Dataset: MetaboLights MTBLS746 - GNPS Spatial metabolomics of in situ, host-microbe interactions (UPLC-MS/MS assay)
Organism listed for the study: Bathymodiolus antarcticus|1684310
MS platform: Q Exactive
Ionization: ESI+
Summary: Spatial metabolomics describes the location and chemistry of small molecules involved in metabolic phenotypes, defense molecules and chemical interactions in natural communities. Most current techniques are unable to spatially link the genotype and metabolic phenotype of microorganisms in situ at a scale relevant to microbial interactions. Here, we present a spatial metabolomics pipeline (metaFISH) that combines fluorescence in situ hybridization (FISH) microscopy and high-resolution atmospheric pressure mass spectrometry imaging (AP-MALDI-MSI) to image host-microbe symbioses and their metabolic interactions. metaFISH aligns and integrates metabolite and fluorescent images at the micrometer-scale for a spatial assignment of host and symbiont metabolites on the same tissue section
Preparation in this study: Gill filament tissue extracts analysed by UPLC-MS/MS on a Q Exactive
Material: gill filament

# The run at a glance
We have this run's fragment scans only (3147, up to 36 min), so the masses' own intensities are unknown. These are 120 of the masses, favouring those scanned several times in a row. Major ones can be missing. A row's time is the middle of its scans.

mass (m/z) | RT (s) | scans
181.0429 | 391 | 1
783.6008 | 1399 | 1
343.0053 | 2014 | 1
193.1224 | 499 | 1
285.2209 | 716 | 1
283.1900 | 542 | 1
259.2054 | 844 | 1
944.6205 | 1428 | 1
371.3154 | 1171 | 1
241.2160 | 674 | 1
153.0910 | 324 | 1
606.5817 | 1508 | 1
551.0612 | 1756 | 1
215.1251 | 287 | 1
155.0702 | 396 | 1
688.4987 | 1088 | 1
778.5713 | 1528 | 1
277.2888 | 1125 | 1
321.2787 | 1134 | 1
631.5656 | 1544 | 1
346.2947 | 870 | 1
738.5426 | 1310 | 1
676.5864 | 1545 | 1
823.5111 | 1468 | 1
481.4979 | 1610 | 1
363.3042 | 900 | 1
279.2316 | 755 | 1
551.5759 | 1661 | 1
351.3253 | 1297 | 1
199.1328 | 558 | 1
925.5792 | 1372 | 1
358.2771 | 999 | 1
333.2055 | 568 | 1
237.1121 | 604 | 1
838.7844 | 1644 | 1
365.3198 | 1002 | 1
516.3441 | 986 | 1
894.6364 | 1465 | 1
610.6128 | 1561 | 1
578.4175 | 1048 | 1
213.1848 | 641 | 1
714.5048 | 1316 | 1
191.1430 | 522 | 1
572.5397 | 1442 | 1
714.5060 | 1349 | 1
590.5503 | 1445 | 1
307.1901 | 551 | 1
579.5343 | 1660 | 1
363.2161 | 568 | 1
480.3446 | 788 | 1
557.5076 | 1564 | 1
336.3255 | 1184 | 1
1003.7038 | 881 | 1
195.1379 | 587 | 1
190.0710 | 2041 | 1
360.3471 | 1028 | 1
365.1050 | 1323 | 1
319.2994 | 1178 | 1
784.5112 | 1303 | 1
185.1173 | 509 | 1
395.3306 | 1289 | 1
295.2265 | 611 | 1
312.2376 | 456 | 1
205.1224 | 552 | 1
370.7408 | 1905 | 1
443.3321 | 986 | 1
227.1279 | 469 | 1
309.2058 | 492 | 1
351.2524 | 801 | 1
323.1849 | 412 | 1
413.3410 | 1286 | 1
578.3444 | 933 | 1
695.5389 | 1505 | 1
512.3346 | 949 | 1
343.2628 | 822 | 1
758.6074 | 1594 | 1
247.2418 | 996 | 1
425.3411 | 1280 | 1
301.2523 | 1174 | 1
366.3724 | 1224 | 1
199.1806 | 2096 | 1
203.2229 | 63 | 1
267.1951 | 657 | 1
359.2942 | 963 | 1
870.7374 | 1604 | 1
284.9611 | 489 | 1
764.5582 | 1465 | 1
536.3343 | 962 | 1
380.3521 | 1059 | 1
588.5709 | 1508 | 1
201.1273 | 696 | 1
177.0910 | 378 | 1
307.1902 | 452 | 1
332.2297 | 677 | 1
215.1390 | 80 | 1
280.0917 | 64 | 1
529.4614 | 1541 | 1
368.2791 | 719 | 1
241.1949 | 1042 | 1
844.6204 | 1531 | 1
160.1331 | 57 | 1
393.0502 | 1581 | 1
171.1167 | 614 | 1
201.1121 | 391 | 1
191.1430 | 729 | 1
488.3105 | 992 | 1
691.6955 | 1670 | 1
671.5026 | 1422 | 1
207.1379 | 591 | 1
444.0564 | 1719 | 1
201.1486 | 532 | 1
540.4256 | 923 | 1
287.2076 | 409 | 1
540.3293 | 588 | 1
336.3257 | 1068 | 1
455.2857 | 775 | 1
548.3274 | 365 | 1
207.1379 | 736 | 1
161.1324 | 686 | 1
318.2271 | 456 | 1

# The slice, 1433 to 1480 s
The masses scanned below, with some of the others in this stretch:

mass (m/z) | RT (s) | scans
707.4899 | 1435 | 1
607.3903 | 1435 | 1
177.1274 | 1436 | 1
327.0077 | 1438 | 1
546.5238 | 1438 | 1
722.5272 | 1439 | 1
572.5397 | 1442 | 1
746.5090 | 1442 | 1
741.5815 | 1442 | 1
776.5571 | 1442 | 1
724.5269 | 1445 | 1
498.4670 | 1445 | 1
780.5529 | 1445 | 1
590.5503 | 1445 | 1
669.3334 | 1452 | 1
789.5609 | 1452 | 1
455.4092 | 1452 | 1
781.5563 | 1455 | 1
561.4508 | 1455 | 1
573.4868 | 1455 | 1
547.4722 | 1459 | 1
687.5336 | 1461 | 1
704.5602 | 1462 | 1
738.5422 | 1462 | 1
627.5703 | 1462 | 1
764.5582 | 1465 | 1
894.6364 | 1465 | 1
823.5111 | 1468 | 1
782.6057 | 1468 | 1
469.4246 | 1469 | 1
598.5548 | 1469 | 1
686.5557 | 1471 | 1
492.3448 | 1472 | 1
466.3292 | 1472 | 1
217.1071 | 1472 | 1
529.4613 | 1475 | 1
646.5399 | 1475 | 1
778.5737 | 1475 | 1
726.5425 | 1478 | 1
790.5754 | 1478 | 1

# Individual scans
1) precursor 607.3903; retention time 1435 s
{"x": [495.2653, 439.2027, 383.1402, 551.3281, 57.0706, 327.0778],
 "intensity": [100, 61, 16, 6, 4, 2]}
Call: Ion C38H56O4P+, likely [M+H]+ of C38H55O4P; structure open.

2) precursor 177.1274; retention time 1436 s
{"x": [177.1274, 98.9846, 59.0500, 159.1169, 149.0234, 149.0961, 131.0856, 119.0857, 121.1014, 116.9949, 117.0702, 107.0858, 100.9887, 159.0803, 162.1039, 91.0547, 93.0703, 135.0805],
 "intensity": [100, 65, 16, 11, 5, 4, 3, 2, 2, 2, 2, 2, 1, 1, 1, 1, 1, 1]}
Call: The ion is C12H17O+.

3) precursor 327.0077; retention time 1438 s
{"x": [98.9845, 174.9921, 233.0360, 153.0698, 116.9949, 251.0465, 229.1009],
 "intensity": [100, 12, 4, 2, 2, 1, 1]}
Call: Best ion formula, uncertain: C9H19Cl3O4P+. Likely class: Organic phosphoric acids and derivatives.

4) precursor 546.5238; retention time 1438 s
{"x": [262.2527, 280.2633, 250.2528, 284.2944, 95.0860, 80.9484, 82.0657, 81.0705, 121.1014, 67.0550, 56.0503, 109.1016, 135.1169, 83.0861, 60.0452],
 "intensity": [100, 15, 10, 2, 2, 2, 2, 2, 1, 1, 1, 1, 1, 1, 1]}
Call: The ion is C36H68NO2+. Likely class: Fatty Acyls.
Peaks: m/z 250.2528 C17H32N+ | m/z 262.2527 C18H32N+ | m/z 280.2633 C18H34NO+

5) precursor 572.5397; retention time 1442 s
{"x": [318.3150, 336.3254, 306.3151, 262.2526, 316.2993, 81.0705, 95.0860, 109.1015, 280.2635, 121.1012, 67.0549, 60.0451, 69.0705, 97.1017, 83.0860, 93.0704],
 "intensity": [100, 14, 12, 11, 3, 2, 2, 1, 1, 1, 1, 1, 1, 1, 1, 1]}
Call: Best ion formula, uncertain: C38H70NO2+.

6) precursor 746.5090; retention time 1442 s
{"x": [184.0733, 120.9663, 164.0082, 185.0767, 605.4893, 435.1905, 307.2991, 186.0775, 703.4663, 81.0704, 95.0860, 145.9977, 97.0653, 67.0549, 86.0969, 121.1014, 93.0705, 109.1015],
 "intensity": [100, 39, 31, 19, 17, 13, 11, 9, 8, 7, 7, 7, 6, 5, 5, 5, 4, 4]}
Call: Best ion formula, uncertain: C41H74NNaO7P+. Likely class: Glycerophospholipids.
Peaks: m/z 67.0549 C5H7+ | m/z 81.0704 C6H9+ | m/z 86.0969 C5H12N+ | m/z 93.0705 C7H9+ | m/z 95.0860 C7H11+ | m/z 97.0653 C6H9O+ | m/z 109.1015 C8H13+ | m/z 145.9977 C2H6NNaO3P+ | m/z 164.0082 C2H8NNaO4P+ | m/z 435.1905 C21H33NaO6P+

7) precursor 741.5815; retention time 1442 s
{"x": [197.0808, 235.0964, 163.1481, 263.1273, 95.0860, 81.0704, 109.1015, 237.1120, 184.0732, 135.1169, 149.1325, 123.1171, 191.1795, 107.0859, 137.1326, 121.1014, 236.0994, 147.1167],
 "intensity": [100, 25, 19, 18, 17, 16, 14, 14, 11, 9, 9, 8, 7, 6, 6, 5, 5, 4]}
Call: Low-mass fragments fit 163.1481 C12H19+, 149.1325 C11H17+, 137.1326 C10H17+, 135.1169 C10H15+, 123.1171 C9H15+, 109.1015 C8H13+, 107.0859 C8H11+, 95.0860 C7H11+, 81.0704 C6H9+. No confident formula. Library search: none.

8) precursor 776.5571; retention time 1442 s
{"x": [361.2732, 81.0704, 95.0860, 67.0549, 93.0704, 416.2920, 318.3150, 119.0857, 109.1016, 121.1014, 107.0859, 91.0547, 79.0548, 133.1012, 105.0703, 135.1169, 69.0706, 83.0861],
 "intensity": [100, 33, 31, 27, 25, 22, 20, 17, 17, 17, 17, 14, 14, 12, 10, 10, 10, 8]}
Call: The ion is C45H79NO7P+. Likely class: Glycerophospholipids.
Peaks: m/z 67.0549 C5H7+ | m/z 69.0706 C5H9+ | m/z 79.0548 C6H7+ | m/z 81.0704 C6H9+ | m/z 83.0861 C6H11+ | m/z 91.0547 C7H7+ | m/z 93.0704 C7H9+ | m/z 95.0860 C7H11+ | m/z 105.0703 C8H9+ | m/z 107.0859 C8H11+ | m/z 109.1016 C8H13+ | m/z 119.0857 C9H11+ | m/z 133.1012 C10H13+ | m/z 135.1169 C10H15+ | m/z 416.2920 C26H40O4+•

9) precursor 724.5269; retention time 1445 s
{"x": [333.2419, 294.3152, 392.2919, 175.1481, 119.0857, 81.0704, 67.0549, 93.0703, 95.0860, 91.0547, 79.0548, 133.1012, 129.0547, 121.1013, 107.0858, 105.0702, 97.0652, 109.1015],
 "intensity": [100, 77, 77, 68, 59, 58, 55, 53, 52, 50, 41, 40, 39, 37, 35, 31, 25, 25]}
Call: The ion is C41H75NO7P+. Likely class: Glycerophospholipids.
Peaks: m/z 67.0549 C5H7+ | m/z 79.0548 C6H7+ | m/z 81.0704 C6H9+ | m/z 91.0547 C7H7+ | m/z 93.0703 C7H9+ | m/z 95.0860 C7H11+ | m/z 97.0652 C6H9O+ | m/z 105.0702 C8H9+ | m/z 107.0858 C8H11+ | m/z 109.1015 C8H13+ | m/z 119.0857 C9H11+ | m/z 129.0547 C6H9O3+ | m/z 133.1012 C10H13+ | m/z 175.1481 C13H19+ | m/z 392.2919 C24H40O4+•

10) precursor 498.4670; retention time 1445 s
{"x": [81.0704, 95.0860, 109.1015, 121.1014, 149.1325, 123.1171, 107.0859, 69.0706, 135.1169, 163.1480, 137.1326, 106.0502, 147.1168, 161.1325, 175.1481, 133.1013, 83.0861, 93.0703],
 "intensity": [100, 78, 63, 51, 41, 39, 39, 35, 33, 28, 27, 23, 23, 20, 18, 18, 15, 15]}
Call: Best ion formula, uncertain: C34H60NO+.
Peaks: m/z 69.0706 C5H9+ | m/z 81.0704 C6H9+ | m/z 83.0861 C6H11+ | m/z 93.0703 C7H9+ | m/z 95.0860 C7H11+ | m/z 107.0859 C8H11+ | m/z 109.1015 C8H13+ | m/z 123.1171 C9H15+ | m/z 133.1013 C10H13+ | m/z 135.1169 C10H15+ | m/z 137.1326 C10H17+ | m/z 147.1168 C11H15+ | m/z 149.1325 C11H17+ | m/z 161.1325 C12H17+ | m/z 163.1480 C12H19+ | m/z 175.1481 C13H19+

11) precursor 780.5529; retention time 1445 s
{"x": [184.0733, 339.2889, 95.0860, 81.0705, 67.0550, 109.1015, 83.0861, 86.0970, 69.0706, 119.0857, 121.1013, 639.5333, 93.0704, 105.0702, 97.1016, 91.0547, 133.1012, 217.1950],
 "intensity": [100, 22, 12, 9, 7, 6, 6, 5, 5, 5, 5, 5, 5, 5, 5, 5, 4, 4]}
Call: The ion is C44H79NO8P+. Likely class: Glycerophospholipids.
Peaks: m/z 67.0550 C5H7+ | m/z 69.0706 C5H9+ | m/z 81.0705 C6H9+ | m/z 83.0861 C6H11+ | m/z 86.0970 C5H12N+ | m/z 91.0547 C7H7+ | m/z 93.0704 C7H9+ | m/z 95.0860 C7H11+ | m/z 97.1016 C7H13+ | m/z 105.0702 C8H9+ | m/z 109.1015 C8H13+ | m/z 119.0857 C9H11+ | m/z 184.0733 C5H15NO4P+

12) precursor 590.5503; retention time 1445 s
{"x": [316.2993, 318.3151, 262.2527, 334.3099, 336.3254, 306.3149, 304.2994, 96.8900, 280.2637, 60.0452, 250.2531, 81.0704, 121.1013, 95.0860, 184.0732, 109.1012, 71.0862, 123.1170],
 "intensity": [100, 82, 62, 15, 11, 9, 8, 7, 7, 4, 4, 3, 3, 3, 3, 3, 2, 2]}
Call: The ion is C38H72NO3+.

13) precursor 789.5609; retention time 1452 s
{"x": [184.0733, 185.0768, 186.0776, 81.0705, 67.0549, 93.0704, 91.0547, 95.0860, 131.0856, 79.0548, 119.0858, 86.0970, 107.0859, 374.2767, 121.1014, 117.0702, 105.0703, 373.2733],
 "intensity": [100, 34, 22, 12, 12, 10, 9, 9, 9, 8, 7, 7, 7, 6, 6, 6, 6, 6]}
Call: Low-mass fragments fit 131.0856 C10H11+, 119.0858 C9H11+, 117.0702 C9H9+, 107.0859 C8H11+, 105.0703 C8H9+, 95.0860 C7H11+, 93.0704 C7H9+, 91.0547 C7H7+, 86.0970 C5H12N+, 81.0705 C6H9+, 79.0548 C6H7+, 67.0549 C5H7+. No confident formula. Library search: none.

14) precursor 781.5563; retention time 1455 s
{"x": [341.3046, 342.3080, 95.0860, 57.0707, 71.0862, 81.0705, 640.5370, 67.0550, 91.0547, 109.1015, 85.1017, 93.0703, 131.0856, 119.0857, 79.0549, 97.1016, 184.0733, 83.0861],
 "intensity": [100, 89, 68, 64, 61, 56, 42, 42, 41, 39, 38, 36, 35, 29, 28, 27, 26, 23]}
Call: Low-mass fragments fit 131.0856 C10H11+, 119.0857 C9H11+, 109.1015 C8H13+, 97.1016 C7H13+, 95.0860 C7H11+, 93.0703 C7H9+, 91.0547 C7H7+, 85.1017 C6H13+, 83.0861 C6H11+, 81.0705 C6H9+, 79.0549 C6H7+, 71.0862 C5H11+. Commonly read as 91.0547 (benzyl or tropylium), though other structures fit. No confident formula. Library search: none.

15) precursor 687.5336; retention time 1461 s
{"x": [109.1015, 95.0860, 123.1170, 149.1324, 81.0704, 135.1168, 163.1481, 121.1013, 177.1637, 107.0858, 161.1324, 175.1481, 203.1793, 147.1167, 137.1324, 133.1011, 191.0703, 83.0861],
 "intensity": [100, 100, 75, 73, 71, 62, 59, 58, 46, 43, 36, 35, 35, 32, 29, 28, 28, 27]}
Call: Candidate ion formulas, none certain: C46H71O4+, score 0.64. The first would be C46H70O4 as [M+H]+. Under C46H71O4+: assigned ions: 203.1793 C15H23+, 191.0703 C11H11O3+, 177.1637 C13H21+, 175.1481 C13H19+, 163.1481 C12H19+, 161.1324 C12H17+, 149.1324 C11H17+, 147.1167 C11H15+, 137.1324 C10H17+, 135.1168 C10H15+, 133.1011 C10H13+, 123.1170 C9H15+, 109.1015 C8H13+, 107.0858 C8H11+, 95.0860 C7H11+, 83.0861 C6H11+, 81.0704 C6H9+. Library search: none.

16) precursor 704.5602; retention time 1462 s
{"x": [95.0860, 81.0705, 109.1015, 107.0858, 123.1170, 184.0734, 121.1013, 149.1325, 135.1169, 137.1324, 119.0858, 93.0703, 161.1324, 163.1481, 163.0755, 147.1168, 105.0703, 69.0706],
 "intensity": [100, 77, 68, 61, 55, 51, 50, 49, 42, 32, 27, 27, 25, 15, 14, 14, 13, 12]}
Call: [M+H]+ of PC O-31:1, C39H78NO7P (rule-based lipid annotation).
Peaks: m/z 69.0706 C5H9+ | m/z 81.0705 C6H9+ | m/z 93.0703 C7H9+ | m/z 95.0860 C7H11+ | m/z 105.0703 C8H9+ | m/z 107.0858 C8H11+ | m/z 109.1015 C8H13+ | m/z 119.0858 C9H11+ | m/z 123.1170 C9H15+ | m/z 135.1169 C10H15+ | m/z 137.1324 C10H17+ | m/z 147.1168 C11H15+ | m/z 149.1325 C11H17+ | m/z 161.1324 C12H17+ | m/z 163.0755 C10H11O2+ | m/z 163.1481 C12H19+ | m/z 184.0734 C5H15NO4P+

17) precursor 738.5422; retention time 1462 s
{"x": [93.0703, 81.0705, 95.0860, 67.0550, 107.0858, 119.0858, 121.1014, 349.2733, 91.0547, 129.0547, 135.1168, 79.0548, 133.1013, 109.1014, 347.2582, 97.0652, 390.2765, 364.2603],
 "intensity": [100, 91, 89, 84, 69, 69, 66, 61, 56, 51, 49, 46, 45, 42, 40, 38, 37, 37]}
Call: The ion is C42H77NO7P+. Likely class: Glycerophospholipids.
Peaks: m/z 67.0550 C5H7+ | m/z 79.0548 C6H7+ | m/z 81.0705 C6H9+ | m/z 91.0547 C7H7+ | m/z 93.0703 C7H9+ | m/z 95.0860 C7H11+ | m/z 97.0652 C6H9O+ | m/z 107.0858 C8H11+ | m/z 109.1014 C8H13+ | m/z 119.0858 C9H11+ | m/z 129.0547 C6H9O3+ | m/z 133.1013 C10H13+ | m/z 135.1168 C10H15+ | m/z 347.2582 C22H35O3+ | m/z 390.2765 C20H41NO4P+

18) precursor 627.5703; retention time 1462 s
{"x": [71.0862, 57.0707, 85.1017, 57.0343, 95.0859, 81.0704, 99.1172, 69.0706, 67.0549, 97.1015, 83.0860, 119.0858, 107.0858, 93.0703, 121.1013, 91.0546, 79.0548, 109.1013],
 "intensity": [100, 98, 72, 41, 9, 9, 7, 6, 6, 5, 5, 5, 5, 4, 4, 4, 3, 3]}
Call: Best ion formula, uncertain: C42H75O3+. Likely class: Glycerolipids.
Peaks: m/z 57.0343 C3H5O+ | m/z 57.0707 C4H9+ | m/z 67.0549 C5H7+ | m/z 69.0706 C5H9+ | m/z 71.0862 C5H11+ | m/z 81.0704 C6H9+ | m/z 83.0860 C6H11+ | m/z 85.1017 C6H13+ | m/z 93.0703 C7H9+ | m/z 95.0859 C7H11+ | m/z 97.1015 C7H13+ | m/z 99.1172 C7H15+ | m/z 107.0858 C8H11+ | m/z 119.0858 C9H11+

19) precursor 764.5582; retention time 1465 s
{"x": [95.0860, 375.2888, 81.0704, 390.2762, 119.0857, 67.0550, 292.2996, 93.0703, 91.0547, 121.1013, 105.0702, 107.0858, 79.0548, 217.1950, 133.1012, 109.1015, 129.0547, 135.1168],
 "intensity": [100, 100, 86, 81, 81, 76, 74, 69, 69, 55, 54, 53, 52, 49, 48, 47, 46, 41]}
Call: Best ion formula, uncertain: C44H79NO7P+.
Peaks: m/z 67.0550 C5H7+ | m/z 79.0548 C6H7+ | m/z 81.0704 C6H9+ | m/z 91.0547 C7H7+ | m/z 93.0703 C7H9+ | m/z 95.0860 C7H11+ | m/z 105.0702 C8H9+ | m/z 107.0858 C8H11+ | m/z 109.1015 C8H13+ | m/z 119.0857 C9H11+ | m/z 129.0547 C6H9O3+ | m/z 133.1012 C10H13+ | m/z 135.1168 C10H15+ | m/z 217.1950 C16H25+ | m/z 390.2762 C24H38O4+•

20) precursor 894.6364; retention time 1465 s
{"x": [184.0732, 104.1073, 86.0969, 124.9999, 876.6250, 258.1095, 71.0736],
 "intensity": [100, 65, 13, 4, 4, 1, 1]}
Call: Tentatively the lipid LPC 46:11 (C54H88NO7P, [M+H]+).
Peaks: m/z 86.0969 C5H12N+ | m/z 104.1073 C5H14NO+ | m/z 124.9999 C2H6O4P+ | m/z 184.0732 C5H15NO4P+

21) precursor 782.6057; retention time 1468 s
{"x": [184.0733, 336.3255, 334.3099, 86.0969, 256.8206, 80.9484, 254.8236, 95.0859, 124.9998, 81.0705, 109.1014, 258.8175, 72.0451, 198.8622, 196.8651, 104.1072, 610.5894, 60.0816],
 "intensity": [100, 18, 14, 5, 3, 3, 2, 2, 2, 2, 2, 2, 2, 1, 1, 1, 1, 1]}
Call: The ion is C45H85NO7P+. Likely class: Glycerophospholipids.
Peaks: m/z 86.0969 C5H12N+ | m/z 184.0733 C5H15NO4P+

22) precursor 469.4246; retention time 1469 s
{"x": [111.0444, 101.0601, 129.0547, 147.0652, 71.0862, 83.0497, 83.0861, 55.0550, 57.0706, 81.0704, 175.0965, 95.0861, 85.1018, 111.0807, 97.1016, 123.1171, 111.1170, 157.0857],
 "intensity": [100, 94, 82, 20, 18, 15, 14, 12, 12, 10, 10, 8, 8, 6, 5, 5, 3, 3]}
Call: The ion is C29H57O4+. Likely class: Fatty Acyls.
Peaks: m/z 55.0550 C4H7+ | m/z 57.0706 C4H9+ | m/z 71.0862 C5H11+ | m/z 81.0704 C6H9+ | m/z 83.0497 C5H7O+ | m/z 83.0861 C6H11+ | m/z 85.1018 C6H13+ | m/z 95.0861 C7H11+ | m/z 97.1016 C7H13+ | m/z 101.0601 C5H9O2+ | m/z 111.0444 C6H7O2+ | m/z 111.0807 C7H11O+ | m/z 123.1171 C9H15+ | m/z 129.0547 C6H9O3+ | m/z 147.0652 C6H11O4+ | m/z 175.0965 C8H15O4+

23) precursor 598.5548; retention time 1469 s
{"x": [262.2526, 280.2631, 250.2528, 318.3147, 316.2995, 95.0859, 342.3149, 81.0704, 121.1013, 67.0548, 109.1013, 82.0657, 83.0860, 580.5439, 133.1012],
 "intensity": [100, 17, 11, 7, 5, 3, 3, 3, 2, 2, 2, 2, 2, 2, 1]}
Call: Best ion formula, uncertain: C40H72NO2+.

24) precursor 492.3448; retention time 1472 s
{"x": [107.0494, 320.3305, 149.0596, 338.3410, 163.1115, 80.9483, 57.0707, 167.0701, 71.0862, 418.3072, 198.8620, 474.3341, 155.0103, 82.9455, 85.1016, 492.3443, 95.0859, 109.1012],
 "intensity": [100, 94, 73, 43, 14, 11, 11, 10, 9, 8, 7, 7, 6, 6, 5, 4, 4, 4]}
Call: Best ion formula, uncertain: C25H51NO6P+.
Peaks: m/z 57.0707 C4H9+ | m/z 71.0862 C5H11+ | m/z 85.1016 C6H13+ | m/z 95.0859 C7H11+ | m/z 107.0494 C7H7O+ | m/z 109.1012 C8H13+ | m/z 149.0596 C9H9O2+ | m/z 155.0103 C3H8O5P+ | m/z 163.1115 C11H15O+ | m/z 167.0701 C9H11O3+ | m/z 474.3341 C25H49NO5P+ (H2O lost) | m/z 492.3443 C25H51NO6P+ precursor

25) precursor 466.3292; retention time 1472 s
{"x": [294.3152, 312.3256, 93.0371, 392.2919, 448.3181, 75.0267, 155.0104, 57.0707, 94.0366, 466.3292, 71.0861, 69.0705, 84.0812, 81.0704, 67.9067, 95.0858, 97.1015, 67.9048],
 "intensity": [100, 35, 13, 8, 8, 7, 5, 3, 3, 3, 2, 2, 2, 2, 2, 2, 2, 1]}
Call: The ion is C23H49NO6P+.

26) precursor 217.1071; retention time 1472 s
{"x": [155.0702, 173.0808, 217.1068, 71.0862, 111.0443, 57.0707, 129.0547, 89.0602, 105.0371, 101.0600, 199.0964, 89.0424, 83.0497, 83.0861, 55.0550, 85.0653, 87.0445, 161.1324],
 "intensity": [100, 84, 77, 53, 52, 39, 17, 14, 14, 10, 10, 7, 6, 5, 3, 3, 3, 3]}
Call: The ion is C10H17O5+. A better scan would help confirm this.
Peaks: m/z 57.0707 C4H9+ (C6H8O5 lost) | m/z 71.0862 C5H11+ (C5H6O5 lost) | m/z 83.0497 C5H7O+ (C5H10O4 lost) | m/z 83.0861 C6H11+ (C4H6O5 lost) | m/z 89.0602 C4H9O2+ (C6H8O3 lost) | m/z 101.0600 C5H9O2+ (C5H8O3 lost) | m/z 111.0443 C6H7O2+ (C4H10O3 lost) | m/z 129.0547 C6H9O3+ (C4H8O2 lost) | m/z 155.0702 C8H11O3+ (C2H6O2 lost) | m/z 173.0808 C8H13O4+ (C2H4O lost) | m/z 199.0964 C10H15O4+ (H2O lost) | m/z 217.1068 C10H17O5+ precursor

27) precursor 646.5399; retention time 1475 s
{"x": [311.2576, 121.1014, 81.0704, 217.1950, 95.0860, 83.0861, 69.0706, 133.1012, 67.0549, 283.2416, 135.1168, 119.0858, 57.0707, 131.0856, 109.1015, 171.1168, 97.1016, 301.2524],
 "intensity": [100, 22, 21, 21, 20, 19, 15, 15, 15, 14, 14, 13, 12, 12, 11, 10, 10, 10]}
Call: Best ion formula, uncertain: C40H72NO5+.
Peaks: m/z 57.0707 C4H9+ | m/z 67.0549 C5H7+ | m/z 69.0706 C5H9+ | m/z 81.0704 C6H9+ | m/z 83.0861 C6H11+ | m/z 95.0860 C7H11+ | m/z 97.1016 C7H13+ | m/z 109.1015 C8H13+ | m/z 119.0858 C9H11+ | m/z 131.0856 C10H11+ | m/z 133.1012 C10H13+ | m/z 135.1168 C10H15+ | m/z 171.1168 C13H15+ | m/z 217.1950 C16H25+ | m/z 301.2524 C21H33O+

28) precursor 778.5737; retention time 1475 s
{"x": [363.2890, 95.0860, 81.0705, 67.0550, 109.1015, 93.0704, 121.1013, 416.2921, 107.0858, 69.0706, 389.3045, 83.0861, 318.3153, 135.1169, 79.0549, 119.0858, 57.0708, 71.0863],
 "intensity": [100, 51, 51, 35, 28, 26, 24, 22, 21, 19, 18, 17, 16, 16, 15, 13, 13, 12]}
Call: Best ion formula, uncertain: C45H81NO7P+.
Peaks: m/z 57.0708 C4H9+ | m/z 67.0550 C5H7+ | m/z 69.0706 C5H9+ | m/z 71.0863 C5H11+ | m/z 79.0549 C6H7+ | m/z 81.0705 C6H9+ | m/z 83.0861 C6H11+ | m/z 93.0704 C7H9+ | m/z 95.0860 C7H11+ | m/z 107.0858 C8H11+ | m/z 109.1015 C8H13+ | m/z 119.0858 C9H11+ | m/z 135.1169 C10H15+ | m/z 318.3153 C22H40N+ | m/z 416.2921 C22H43NO4P+

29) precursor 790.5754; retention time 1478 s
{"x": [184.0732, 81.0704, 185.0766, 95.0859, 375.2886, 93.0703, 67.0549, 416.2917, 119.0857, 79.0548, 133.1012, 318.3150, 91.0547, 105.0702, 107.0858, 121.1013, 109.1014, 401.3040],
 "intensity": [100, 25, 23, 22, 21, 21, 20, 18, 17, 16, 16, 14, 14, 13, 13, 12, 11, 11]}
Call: ether phosphatidylcholine; PC O-38:7; C46H80NO7P; [M+H]+.
Peaks: m/z 67.0549 C5H7+ | m/z 79.0548 C6H7+ | m/z 81.0704 C6H9+ | m/z 91.0547 C7H7+ | m/z 93.0703 C7H9+ | m/z 95.0859 C7H11+ | m/z 105.0702 C8H9+ | m/z 107.0858 C8H11+ | m/z 109.1014 C8H13+ | m/z 119.0857 C9H11+ | m/z 133.1012 C10H13+ | m/z 184.0732 C5H15NO4P+

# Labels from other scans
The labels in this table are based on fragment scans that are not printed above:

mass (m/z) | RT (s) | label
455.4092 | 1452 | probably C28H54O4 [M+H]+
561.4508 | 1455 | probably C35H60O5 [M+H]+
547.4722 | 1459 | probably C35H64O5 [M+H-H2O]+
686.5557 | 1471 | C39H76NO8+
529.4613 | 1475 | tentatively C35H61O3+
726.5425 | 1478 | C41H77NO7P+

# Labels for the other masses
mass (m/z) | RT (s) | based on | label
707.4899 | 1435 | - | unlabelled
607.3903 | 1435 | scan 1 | probably C38H55O4P [M+H]+
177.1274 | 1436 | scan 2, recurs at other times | probably C12H17O+ (perhaps background, or a peak's tail)
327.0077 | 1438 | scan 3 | tentatively C9H19Cl3O4P+
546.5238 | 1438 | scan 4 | C36H68NO2+
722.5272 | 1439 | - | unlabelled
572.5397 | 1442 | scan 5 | tentatively C38H70NO2+
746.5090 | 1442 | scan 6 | tentatively C41H74NNaO7P+
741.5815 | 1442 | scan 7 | unlabelled
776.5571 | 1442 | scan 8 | C45H79NO7P+
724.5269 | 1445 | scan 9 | C41H75NO7P+
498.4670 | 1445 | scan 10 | tentatively C34H60NO+
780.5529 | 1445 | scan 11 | C44H79NO8P+
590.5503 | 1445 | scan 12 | probably C38H72NO3+
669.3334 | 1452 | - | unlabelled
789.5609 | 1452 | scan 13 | unlabelled
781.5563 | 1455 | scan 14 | unlabelled
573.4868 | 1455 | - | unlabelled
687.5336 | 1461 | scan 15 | unlabelled
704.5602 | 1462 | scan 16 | PC O-31:1, C39H78NO7P [M+H]+
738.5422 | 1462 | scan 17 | C42H77NO7P+
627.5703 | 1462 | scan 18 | tentatively C42H75O3+
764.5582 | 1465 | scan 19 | tentatively C44H79NO7P+
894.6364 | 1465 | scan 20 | tentatively LPC 46:11, C54H88NO7P [M+H]+
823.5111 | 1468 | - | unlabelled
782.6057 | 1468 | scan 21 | C45H85NO7P+
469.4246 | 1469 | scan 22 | C29H57O4+
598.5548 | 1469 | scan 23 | tentatively C40H72NO2+
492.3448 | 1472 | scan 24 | tentatively C25H51NO6P+
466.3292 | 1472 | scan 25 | probably C23H49NO6P+
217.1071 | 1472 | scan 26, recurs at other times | probably C10H17O5+ (perhaps background, or a peak's tail)
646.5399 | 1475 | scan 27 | tentatively C40H72NO5+
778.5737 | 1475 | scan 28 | tentatively C45H81NO7P+
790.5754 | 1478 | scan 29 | PC O-38:7, C46H80NO7P [M+H]+